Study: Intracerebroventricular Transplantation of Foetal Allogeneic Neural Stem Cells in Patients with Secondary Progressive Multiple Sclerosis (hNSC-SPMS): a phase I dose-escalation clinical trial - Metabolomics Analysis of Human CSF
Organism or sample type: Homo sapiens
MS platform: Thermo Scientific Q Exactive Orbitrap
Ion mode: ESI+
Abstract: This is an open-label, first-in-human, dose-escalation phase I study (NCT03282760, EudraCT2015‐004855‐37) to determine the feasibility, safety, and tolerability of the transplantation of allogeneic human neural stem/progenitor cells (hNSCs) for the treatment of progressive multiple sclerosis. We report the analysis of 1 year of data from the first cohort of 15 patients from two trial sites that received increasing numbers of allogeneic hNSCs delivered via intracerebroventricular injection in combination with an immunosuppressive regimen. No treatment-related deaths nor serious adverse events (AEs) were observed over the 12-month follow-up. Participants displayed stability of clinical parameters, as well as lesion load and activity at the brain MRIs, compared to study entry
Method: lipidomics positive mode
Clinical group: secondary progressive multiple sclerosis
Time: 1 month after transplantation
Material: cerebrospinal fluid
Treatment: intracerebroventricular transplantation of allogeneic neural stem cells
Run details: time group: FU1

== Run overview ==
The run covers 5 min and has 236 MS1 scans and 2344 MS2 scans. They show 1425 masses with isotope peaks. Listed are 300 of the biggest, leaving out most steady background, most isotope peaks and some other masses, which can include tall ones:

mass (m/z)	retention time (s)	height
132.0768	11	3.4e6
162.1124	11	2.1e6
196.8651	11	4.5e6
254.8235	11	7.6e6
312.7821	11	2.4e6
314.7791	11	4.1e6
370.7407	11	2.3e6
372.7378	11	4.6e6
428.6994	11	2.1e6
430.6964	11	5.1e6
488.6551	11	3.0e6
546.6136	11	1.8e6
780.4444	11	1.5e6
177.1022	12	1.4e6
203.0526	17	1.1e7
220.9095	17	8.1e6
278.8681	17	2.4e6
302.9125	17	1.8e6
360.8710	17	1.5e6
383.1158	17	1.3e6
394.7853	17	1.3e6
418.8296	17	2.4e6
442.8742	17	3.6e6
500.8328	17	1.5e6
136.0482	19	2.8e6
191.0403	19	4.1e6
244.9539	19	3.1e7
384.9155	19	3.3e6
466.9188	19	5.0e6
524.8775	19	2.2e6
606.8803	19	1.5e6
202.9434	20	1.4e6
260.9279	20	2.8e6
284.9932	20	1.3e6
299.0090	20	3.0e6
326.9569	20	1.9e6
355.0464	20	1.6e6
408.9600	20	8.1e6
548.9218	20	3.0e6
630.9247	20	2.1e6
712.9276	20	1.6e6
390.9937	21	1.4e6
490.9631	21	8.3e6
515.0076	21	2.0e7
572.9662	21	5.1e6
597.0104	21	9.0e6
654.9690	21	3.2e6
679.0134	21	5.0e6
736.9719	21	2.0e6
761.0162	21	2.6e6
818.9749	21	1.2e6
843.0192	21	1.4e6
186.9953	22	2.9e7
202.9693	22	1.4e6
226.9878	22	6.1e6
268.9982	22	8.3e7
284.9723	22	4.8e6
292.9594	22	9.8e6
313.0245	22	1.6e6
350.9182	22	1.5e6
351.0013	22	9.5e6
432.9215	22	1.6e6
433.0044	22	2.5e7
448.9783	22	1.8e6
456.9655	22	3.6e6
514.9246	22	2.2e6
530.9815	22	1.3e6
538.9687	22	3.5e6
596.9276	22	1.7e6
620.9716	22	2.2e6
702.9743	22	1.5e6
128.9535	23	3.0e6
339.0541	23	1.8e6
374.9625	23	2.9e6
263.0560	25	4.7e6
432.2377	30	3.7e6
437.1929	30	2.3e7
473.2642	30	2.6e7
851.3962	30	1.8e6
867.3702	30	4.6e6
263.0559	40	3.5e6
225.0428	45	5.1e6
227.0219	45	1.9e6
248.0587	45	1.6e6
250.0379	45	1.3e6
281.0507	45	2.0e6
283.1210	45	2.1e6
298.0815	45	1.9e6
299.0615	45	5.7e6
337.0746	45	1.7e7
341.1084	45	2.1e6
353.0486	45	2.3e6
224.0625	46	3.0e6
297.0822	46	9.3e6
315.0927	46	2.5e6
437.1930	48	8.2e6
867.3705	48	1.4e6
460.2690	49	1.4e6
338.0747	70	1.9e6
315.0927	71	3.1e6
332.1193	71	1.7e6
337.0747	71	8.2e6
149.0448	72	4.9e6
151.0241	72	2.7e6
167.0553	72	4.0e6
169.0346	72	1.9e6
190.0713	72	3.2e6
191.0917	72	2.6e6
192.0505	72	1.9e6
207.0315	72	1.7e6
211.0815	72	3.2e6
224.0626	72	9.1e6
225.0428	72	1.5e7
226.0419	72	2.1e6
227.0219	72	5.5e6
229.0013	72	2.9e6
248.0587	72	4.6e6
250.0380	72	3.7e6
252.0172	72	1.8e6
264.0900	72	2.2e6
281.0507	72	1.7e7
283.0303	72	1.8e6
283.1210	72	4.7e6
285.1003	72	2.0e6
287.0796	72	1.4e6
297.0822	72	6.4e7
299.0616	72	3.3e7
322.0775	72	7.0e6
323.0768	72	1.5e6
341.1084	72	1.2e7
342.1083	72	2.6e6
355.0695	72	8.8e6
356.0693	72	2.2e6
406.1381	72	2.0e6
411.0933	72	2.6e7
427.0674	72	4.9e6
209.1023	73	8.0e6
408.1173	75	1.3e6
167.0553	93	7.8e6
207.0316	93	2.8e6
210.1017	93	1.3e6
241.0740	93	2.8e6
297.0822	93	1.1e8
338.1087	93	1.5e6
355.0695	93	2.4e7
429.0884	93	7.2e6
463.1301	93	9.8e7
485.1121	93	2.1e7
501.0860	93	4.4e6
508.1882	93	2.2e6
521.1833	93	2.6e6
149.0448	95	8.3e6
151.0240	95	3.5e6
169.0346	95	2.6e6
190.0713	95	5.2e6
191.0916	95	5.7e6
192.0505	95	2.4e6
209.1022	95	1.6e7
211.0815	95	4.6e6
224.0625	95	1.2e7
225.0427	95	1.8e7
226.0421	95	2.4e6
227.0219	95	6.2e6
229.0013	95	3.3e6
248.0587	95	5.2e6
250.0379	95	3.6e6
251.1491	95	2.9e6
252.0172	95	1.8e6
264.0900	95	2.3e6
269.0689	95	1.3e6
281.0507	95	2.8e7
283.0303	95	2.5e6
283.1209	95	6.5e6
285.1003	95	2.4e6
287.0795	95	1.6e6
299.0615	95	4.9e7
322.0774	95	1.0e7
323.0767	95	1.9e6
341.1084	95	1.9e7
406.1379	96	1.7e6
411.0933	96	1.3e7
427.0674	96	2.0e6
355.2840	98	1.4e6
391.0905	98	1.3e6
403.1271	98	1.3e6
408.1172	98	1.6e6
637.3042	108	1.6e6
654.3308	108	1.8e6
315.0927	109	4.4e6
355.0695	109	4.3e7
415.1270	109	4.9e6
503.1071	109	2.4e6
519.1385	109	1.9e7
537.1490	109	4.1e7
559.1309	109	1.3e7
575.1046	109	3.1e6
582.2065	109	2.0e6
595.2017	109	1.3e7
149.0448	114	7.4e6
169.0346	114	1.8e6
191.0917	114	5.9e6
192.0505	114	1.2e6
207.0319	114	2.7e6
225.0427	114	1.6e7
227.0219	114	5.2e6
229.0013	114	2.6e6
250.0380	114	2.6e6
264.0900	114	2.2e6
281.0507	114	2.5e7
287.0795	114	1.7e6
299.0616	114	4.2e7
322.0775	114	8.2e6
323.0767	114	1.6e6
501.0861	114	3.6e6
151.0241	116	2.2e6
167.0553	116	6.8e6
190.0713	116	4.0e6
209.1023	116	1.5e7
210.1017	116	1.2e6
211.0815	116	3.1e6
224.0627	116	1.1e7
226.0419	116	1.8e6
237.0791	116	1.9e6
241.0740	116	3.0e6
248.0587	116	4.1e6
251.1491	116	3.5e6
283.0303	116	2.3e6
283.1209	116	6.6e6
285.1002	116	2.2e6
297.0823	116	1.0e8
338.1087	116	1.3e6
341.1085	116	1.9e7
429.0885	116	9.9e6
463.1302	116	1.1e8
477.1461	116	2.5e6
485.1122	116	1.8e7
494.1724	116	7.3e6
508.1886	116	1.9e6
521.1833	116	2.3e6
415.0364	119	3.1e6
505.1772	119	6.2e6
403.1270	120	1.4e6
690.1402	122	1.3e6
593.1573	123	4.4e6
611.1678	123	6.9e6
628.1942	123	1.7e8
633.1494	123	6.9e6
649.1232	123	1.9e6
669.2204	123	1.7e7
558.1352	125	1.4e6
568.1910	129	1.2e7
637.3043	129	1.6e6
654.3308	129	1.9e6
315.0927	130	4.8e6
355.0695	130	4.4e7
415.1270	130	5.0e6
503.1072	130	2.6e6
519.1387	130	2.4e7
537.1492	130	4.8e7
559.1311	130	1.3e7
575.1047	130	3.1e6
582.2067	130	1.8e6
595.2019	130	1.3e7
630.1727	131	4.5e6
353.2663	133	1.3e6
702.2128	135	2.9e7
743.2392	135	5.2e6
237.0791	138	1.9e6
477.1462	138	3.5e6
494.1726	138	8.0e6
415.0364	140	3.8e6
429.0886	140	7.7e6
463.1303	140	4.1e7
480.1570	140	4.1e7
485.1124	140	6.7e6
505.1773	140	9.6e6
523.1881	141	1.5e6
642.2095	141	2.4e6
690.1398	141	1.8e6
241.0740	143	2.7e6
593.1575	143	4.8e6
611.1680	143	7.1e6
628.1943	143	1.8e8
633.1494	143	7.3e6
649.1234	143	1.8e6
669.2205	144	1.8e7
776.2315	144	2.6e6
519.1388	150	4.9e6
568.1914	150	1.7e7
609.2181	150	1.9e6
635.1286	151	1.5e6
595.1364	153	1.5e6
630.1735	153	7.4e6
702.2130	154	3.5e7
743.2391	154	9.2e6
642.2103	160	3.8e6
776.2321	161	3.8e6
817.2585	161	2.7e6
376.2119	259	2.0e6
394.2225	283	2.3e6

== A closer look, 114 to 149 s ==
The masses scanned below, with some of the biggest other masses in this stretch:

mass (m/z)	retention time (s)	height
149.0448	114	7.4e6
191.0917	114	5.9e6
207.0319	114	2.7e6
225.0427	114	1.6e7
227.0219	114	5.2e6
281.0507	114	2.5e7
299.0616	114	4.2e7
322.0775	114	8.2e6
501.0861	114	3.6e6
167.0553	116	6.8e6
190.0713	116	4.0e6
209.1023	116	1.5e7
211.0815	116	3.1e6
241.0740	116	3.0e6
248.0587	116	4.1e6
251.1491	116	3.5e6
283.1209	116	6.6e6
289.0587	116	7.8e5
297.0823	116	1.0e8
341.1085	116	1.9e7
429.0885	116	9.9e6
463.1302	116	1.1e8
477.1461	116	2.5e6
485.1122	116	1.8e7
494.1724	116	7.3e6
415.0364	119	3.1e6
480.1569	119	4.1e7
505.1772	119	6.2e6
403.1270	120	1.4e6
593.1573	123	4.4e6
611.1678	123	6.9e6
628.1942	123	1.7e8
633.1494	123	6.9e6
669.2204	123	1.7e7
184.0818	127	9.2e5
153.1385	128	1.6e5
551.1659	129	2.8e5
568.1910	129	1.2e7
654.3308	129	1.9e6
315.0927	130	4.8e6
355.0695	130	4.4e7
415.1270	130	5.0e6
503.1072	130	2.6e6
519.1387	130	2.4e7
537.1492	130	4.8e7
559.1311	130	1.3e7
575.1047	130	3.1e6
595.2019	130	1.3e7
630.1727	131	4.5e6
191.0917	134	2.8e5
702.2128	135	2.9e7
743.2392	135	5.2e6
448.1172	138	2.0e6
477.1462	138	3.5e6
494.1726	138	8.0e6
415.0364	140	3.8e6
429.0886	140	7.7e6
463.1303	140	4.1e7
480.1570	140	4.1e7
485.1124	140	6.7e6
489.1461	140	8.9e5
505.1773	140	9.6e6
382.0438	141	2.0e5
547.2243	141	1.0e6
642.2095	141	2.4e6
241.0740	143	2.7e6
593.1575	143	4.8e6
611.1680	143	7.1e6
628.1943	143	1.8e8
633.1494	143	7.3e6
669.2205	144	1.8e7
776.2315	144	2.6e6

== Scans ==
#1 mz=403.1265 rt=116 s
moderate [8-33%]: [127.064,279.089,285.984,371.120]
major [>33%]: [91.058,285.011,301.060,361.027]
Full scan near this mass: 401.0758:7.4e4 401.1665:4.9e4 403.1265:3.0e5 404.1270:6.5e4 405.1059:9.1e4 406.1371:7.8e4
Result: Best ion formula, uncertain: C21H20N2NaO5+. A better scan would help confirm this. Some main peaks are unassigned, so the spectrum may be mixed.

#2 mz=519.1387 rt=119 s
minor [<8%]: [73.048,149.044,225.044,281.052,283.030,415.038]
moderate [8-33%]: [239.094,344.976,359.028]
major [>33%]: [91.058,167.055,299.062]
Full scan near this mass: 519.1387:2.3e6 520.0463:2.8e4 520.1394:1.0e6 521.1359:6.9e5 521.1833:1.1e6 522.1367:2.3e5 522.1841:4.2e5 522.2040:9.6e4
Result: Reads as siloxane background ion.

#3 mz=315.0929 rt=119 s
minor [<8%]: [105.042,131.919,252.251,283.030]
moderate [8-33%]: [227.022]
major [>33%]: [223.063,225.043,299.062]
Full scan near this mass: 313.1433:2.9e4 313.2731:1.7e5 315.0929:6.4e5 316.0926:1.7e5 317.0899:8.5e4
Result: Reads as siloxane background ion.

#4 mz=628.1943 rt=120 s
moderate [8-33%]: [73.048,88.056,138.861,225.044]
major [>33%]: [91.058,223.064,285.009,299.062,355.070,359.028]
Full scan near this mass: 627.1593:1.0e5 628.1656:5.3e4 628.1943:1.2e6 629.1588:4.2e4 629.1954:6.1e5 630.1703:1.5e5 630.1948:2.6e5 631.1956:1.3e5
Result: Reads as siloxane background ion.

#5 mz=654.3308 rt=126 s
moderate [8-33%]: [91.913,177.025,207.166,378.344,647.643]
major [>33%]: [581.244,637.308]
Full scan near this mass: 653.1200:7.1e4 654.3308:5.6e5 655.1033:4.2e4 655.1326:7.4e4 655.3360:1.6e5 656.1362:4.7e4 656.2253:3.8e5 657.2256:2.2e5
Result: Best ion formula, uncertain: C23H49N7NaO13+. This ion alone may not settle the call.
Annotated peaks:
  378.344 C18H44N5O3+
  581.244 C19H38N6NaO13+
  637.308 C23H46N6NaO13+

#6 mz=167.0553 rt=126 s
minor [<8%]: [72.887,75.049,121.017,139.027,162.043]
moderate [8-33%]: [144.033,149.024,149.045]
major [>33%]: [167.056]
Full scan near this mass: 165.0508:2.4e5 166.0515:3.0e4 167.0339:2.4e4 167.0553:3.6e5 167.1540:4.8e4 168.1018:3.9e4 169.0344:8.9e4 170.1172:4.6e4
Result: The ion is C5H11O6+. A better scan would help confirm this.

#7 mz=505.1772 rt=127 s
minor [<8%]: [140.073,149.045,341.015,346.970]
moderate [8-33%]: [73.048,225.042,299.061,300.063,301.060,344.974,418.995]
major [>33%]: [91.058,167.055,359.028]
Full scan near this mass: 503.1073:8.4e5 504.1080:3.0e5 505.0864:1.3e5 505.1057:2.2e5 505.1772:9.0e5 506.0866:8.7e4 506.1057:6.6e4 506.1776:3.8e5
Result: Reads as siloxane background ion.

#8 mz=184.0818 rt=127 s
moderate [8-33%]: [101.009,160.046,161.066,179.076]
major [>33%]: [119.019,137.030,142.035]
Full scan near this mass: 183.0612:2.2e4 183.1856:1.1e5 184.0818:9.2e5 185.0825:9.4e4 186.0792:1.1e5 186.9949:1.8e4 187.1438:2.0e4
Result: Likely magnesium adduct ion: MgC7H14NO3+.

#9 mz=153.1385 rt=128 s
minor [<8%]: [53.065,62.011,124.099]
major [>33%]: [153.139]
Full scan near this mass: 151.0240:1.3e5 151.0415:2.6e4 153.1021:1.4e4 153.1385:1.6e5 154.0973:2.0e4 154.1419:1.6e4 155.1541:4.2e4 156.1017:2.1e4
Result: Best ion formula, uncertain: C9H17N2+.

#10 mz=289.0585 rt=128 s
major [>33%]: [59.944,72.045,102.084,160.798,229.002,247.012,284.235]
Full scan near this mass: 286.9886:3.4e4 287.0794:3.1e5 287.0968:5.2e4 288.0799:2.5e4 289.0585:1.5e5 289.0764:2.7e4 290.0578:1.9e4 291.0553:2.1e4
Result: Best ion formula, uncertain: C11H14ClN2O5+. A better scan would help confirm this.
Annotated peaks:
  72.045 C3H6NO+
  229.002 C8H6ClN2O4+
  247.012 C8H8ClN2O5+

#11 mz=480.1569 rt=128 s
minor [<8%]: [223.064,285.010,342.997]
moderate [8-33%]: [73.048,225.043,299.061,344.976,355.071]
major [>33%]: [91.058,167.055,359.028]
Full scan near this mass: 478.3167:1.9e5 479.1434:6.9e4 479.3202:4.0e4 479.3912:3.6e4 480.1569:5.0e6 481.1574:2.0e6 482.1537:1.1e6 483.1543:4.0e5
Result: Reads as siloxane background ion.

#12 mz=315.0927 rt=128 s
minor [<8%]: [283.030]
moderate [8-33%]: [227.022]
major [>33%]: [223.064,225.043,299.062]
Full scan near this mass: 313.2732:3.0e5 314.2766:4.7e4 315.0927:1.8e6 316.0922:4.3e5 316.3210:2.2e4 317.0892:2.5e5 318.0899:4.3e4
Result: Reads as siloxane background ion.

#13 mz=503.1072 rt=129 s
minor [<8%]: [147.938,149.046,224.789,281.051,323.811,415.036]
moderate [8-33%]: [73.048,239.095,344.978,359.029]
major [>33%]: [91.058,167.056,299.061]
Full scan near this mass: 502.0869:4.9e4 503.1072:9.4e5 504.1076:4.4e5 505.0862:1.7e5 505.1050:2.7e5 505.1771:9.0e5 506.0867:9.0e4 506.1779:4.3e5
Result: Reads as siloxane background ion.

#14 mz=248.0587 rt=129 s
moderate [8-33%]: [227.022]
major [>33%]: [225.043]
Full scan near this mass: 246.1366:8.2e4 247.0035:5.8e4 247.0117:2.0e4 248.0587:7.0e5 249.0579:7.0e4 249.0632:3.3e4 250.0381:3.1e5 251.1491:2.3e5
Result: Reads as siloxane background ion.

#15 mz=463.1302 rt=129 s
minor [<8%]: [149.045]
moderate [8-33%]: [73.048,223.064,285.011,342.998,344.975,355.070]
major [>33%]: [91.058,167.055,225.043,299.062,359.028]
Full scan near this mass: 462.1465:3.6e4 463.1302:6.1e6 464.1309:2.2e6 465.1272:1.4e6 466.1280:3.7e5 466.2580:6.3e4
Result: Reads as siloxane background ion.

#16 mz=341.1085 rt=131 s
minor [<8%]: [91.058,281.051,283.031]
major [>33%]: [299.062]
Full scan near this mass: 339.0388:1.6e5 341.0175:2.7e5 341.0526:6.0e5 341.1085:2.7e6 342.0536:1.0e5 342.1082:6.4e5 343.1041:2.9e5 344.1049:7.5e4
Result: Reads as siloxane background ion.

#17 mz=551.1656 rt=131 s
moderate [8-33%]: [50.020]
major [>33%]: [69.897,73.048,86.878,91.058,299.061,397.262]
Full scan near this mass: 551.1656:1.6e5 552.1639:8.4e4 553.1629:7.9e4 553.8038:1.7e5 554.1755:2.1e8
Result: Reads as siloxane background ion. A better scan would help confirm this.

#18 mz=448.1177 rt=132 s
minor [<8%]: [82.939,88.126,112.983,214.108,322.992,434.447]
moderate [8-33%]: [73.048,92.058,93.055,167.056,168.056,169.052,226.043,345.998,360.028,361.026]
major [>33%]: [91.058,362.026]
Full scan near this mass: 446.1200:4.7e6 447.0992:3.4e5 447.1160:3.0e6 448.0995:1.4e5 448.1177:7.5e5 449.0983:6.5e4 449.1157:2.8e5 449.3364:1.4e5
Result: Reads as metal adduct ion.

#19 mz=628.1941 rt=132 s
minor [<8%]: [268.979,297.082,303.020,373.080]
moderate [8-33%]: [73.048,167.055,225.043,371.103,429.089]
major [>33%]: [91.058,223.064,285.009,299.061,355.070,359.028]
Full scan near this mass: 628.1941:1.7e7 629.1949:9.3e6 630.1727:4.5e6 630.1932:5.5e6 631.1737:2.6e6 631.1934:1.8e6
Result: Reads as siloxane background ion.

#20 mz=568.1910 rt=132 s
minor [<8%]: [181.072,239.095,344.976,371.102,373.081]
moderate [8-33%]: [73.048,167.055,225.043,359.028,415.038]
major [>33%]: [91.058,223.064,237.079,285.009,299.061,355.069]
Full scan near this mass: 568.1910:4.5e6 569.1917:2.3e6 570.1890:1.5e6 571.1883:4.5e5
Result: Reads as siloxane background ion.

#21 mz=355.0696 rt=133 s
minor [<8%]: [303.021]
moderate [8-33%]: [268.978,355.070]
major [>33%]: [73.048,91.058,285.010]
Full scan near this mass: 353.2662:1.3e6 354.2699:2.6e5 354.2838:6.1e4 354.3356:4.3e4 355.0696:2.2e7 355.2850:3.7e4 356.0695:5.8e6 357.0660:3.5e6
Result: Reads as siloxane background ion.

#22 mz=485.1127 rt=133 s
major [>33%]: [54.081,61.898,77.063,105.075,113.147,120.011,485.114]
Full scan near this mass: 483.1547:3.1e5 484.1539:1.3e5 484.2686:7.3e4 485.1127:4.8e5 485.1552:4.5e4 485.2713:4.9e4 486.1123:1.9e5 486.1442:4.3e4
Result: Best ion formula, uncertain: C23H21F3N2NaO3S+. This ion alone may not settle the call.

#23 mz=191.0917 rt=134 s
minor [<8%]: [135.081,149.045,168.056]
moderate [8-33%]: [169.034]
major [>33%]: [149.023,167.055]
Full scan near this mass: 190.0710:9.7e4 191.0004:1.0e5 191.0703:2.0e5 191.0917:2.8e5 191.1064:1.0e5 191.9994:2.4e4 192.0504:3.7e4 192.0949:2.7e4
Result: Reads as siloxane background ion. A better scan would help confirm this. The spectrum may be mixed.

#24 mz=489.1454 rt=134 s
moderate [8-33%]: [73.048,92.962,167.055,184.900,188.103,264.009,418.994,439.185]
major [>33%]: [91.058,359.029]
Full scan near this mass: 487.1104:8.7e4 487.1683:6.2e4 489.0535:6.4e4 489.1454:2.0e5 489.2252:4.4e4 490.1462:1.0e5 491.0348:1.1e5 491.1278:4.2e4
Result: Reads as siloxane background ion.

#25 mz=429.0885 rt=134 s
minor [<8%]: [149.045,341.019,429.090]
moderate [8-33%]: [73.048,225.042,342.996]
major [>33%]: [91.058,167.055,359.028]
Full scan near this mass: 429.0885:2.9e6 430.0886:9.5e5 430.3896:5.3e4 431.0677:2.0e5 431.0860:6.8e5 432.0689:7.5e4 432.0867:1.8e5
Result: Reads as siloxane background ion.

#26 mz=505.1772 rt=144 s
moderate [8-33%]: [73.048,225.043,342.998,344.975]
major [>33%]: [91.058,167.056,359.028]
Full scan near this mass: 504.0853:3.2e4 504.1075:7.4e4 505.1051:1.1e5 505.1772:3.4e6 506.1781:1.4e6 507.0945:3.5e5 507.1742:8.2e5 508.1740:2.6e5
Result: Reads as siloxane background ion.

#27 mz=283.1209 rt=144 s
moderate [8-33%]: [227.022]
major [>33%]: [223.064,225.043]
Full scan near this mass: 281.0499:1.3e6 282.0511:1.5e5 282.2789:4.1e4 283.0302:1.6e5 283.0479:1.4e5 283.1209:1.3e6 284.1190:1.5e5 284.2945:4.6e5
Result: Reads as siloxane background ion.

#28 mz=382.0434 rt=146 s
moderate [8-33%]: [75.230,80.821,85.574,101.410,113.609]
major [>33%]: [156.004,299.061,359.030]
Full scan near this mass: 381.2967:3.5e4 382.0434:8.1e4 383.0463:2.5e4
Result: Reads as siloxane background ion. A better scan would help confirm this.

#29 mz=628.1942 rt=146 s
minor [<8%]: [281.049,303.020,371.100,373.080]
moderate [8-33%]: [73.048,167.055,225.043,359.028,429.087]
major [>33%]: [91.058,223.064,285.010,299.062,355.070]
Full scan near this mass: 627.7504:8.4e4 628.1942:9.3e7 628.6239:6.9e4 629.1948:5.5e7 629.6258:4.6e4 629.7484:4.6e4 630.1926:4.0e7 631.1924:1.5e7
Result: Reads as siloxane background ion.

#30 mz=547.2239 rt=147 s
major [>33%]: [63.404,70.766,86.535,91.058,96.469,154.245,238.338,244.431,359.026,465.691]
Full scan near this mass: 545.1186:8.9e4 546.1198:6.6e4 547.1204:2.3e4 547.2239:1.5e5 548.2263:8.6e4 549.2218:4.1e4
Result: Reads as siloxane background ion. A better scan would help confirm this.

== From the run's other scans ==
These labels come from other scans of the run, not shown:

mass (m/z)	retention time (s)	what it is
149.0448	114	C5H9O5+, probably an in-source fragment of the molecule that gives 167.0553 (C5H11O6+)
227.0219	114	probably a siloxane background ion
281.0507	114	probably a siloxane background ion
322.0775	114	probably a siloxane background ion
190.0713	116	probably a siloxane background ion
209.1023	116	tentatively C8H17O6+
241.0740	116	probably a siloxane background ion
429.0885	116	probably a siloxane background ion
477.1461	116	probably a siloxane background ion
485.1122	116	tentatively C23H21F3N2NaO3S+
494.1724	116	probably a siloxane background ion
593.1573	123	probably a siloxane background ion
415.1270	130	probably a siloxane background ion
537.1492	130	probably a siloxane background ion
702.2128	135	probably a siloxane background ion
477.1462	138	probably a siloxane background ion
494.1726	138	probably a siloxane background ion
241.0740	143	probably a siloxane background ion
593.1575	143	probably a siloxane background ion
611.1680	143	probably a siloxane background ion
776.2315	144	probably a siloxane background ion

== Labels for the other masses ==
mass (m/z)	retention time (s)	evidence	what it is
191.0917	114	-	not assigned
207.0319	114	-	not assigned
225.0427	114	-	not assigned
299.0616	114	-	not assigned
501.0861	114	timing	probably [M+K]+ of the molecule that gives 485.1122 (tentatively C23H21F3N2O3S)
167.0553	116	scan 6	probably C5H11O6+
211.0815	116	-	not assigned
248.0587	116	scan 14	probably a siloxane background ion
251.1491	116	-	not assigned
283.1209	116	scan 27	probably a siloxane background ion
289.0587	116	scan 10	tentatively C11H14ClN2O5+
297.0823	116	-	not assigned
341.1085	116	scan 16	probably a siloxane background ion
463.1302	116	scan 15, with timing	probably [M+H]+ of the molecule that gives 485.1122 (tentatively C23H21F3N2O3S)
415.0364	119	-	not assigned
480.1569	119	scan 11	probably a siloxane background ion
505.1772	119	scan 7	probably a siloxane background ion
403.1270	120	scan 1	tentatively C21H20N2NaO5+ (the spectrum may be mixed)
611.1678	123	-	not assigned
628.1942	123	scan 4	probably a siloxane background ion
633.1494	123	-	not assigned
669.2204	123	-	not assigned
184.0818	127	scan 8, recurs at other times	probably a magnesium adduct ion (perhaps background, or a peak's tail)
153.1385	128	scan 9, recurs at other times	tentatively C9H17N2+ (perhaps background, or a peak's tail)
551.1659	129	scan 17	probably a siloxane background ion
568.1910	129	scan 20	probably a siloxane background ion
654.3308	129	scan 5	tentatively C23H49N7NaO13+
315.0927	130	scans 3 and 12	probably a siloxane background ion
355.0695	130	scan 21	probably a siloxane background ion
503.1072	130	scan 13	probably a siloxane background ion
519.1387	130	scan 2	probably a siloxane background ion
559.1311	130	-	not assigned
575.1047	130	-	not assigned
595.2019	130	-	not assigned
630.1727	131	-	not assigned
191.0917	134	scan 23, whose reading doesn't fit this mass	not assigned
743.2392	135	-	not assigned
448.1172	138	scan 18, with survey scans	probably an isotope peak of 445.1198
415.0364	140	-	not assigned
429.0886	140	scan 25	probably a siloxane background ion
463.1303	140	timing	probably [M+H]+ of the molecule that gives 485.1124 (tentatively C23H21F3N2O3S)
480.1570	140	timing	probably [M+NH4]+ of the molecule that gives 485.1124 (tentatively C23H21F3N2O3S)
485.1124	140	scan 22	tentatively C23H21F3N2NaO3S+, which with 463.1303 and 480.1570 fits [M+Na]+ of C23H21F3N2O3S
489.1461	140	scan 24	probably a siloxane background ion
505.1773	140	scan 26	probably a siloxane background ion
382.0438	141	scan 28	probably a siloxane background ion
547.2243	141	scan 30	probably a siloxane background ion
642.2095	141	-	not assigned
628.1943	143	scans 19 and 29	probably a siloxane background ion
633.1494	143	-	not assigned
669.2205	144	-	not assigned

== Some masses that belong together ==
- At 116 s, 3 masses probably come from one molecule, C23H21F3N2O3S: 485.1122 [M+Na]+, 463.1302 [M+H]+ and 501.0861 [M+K]+.
- At 140 s, 3 masses probably come from one molecule, C23H21F3N2O3S: 485.1124 [M+Na]+, 463.1303 [M+H]+ and 480.1570 [M+NH4]+.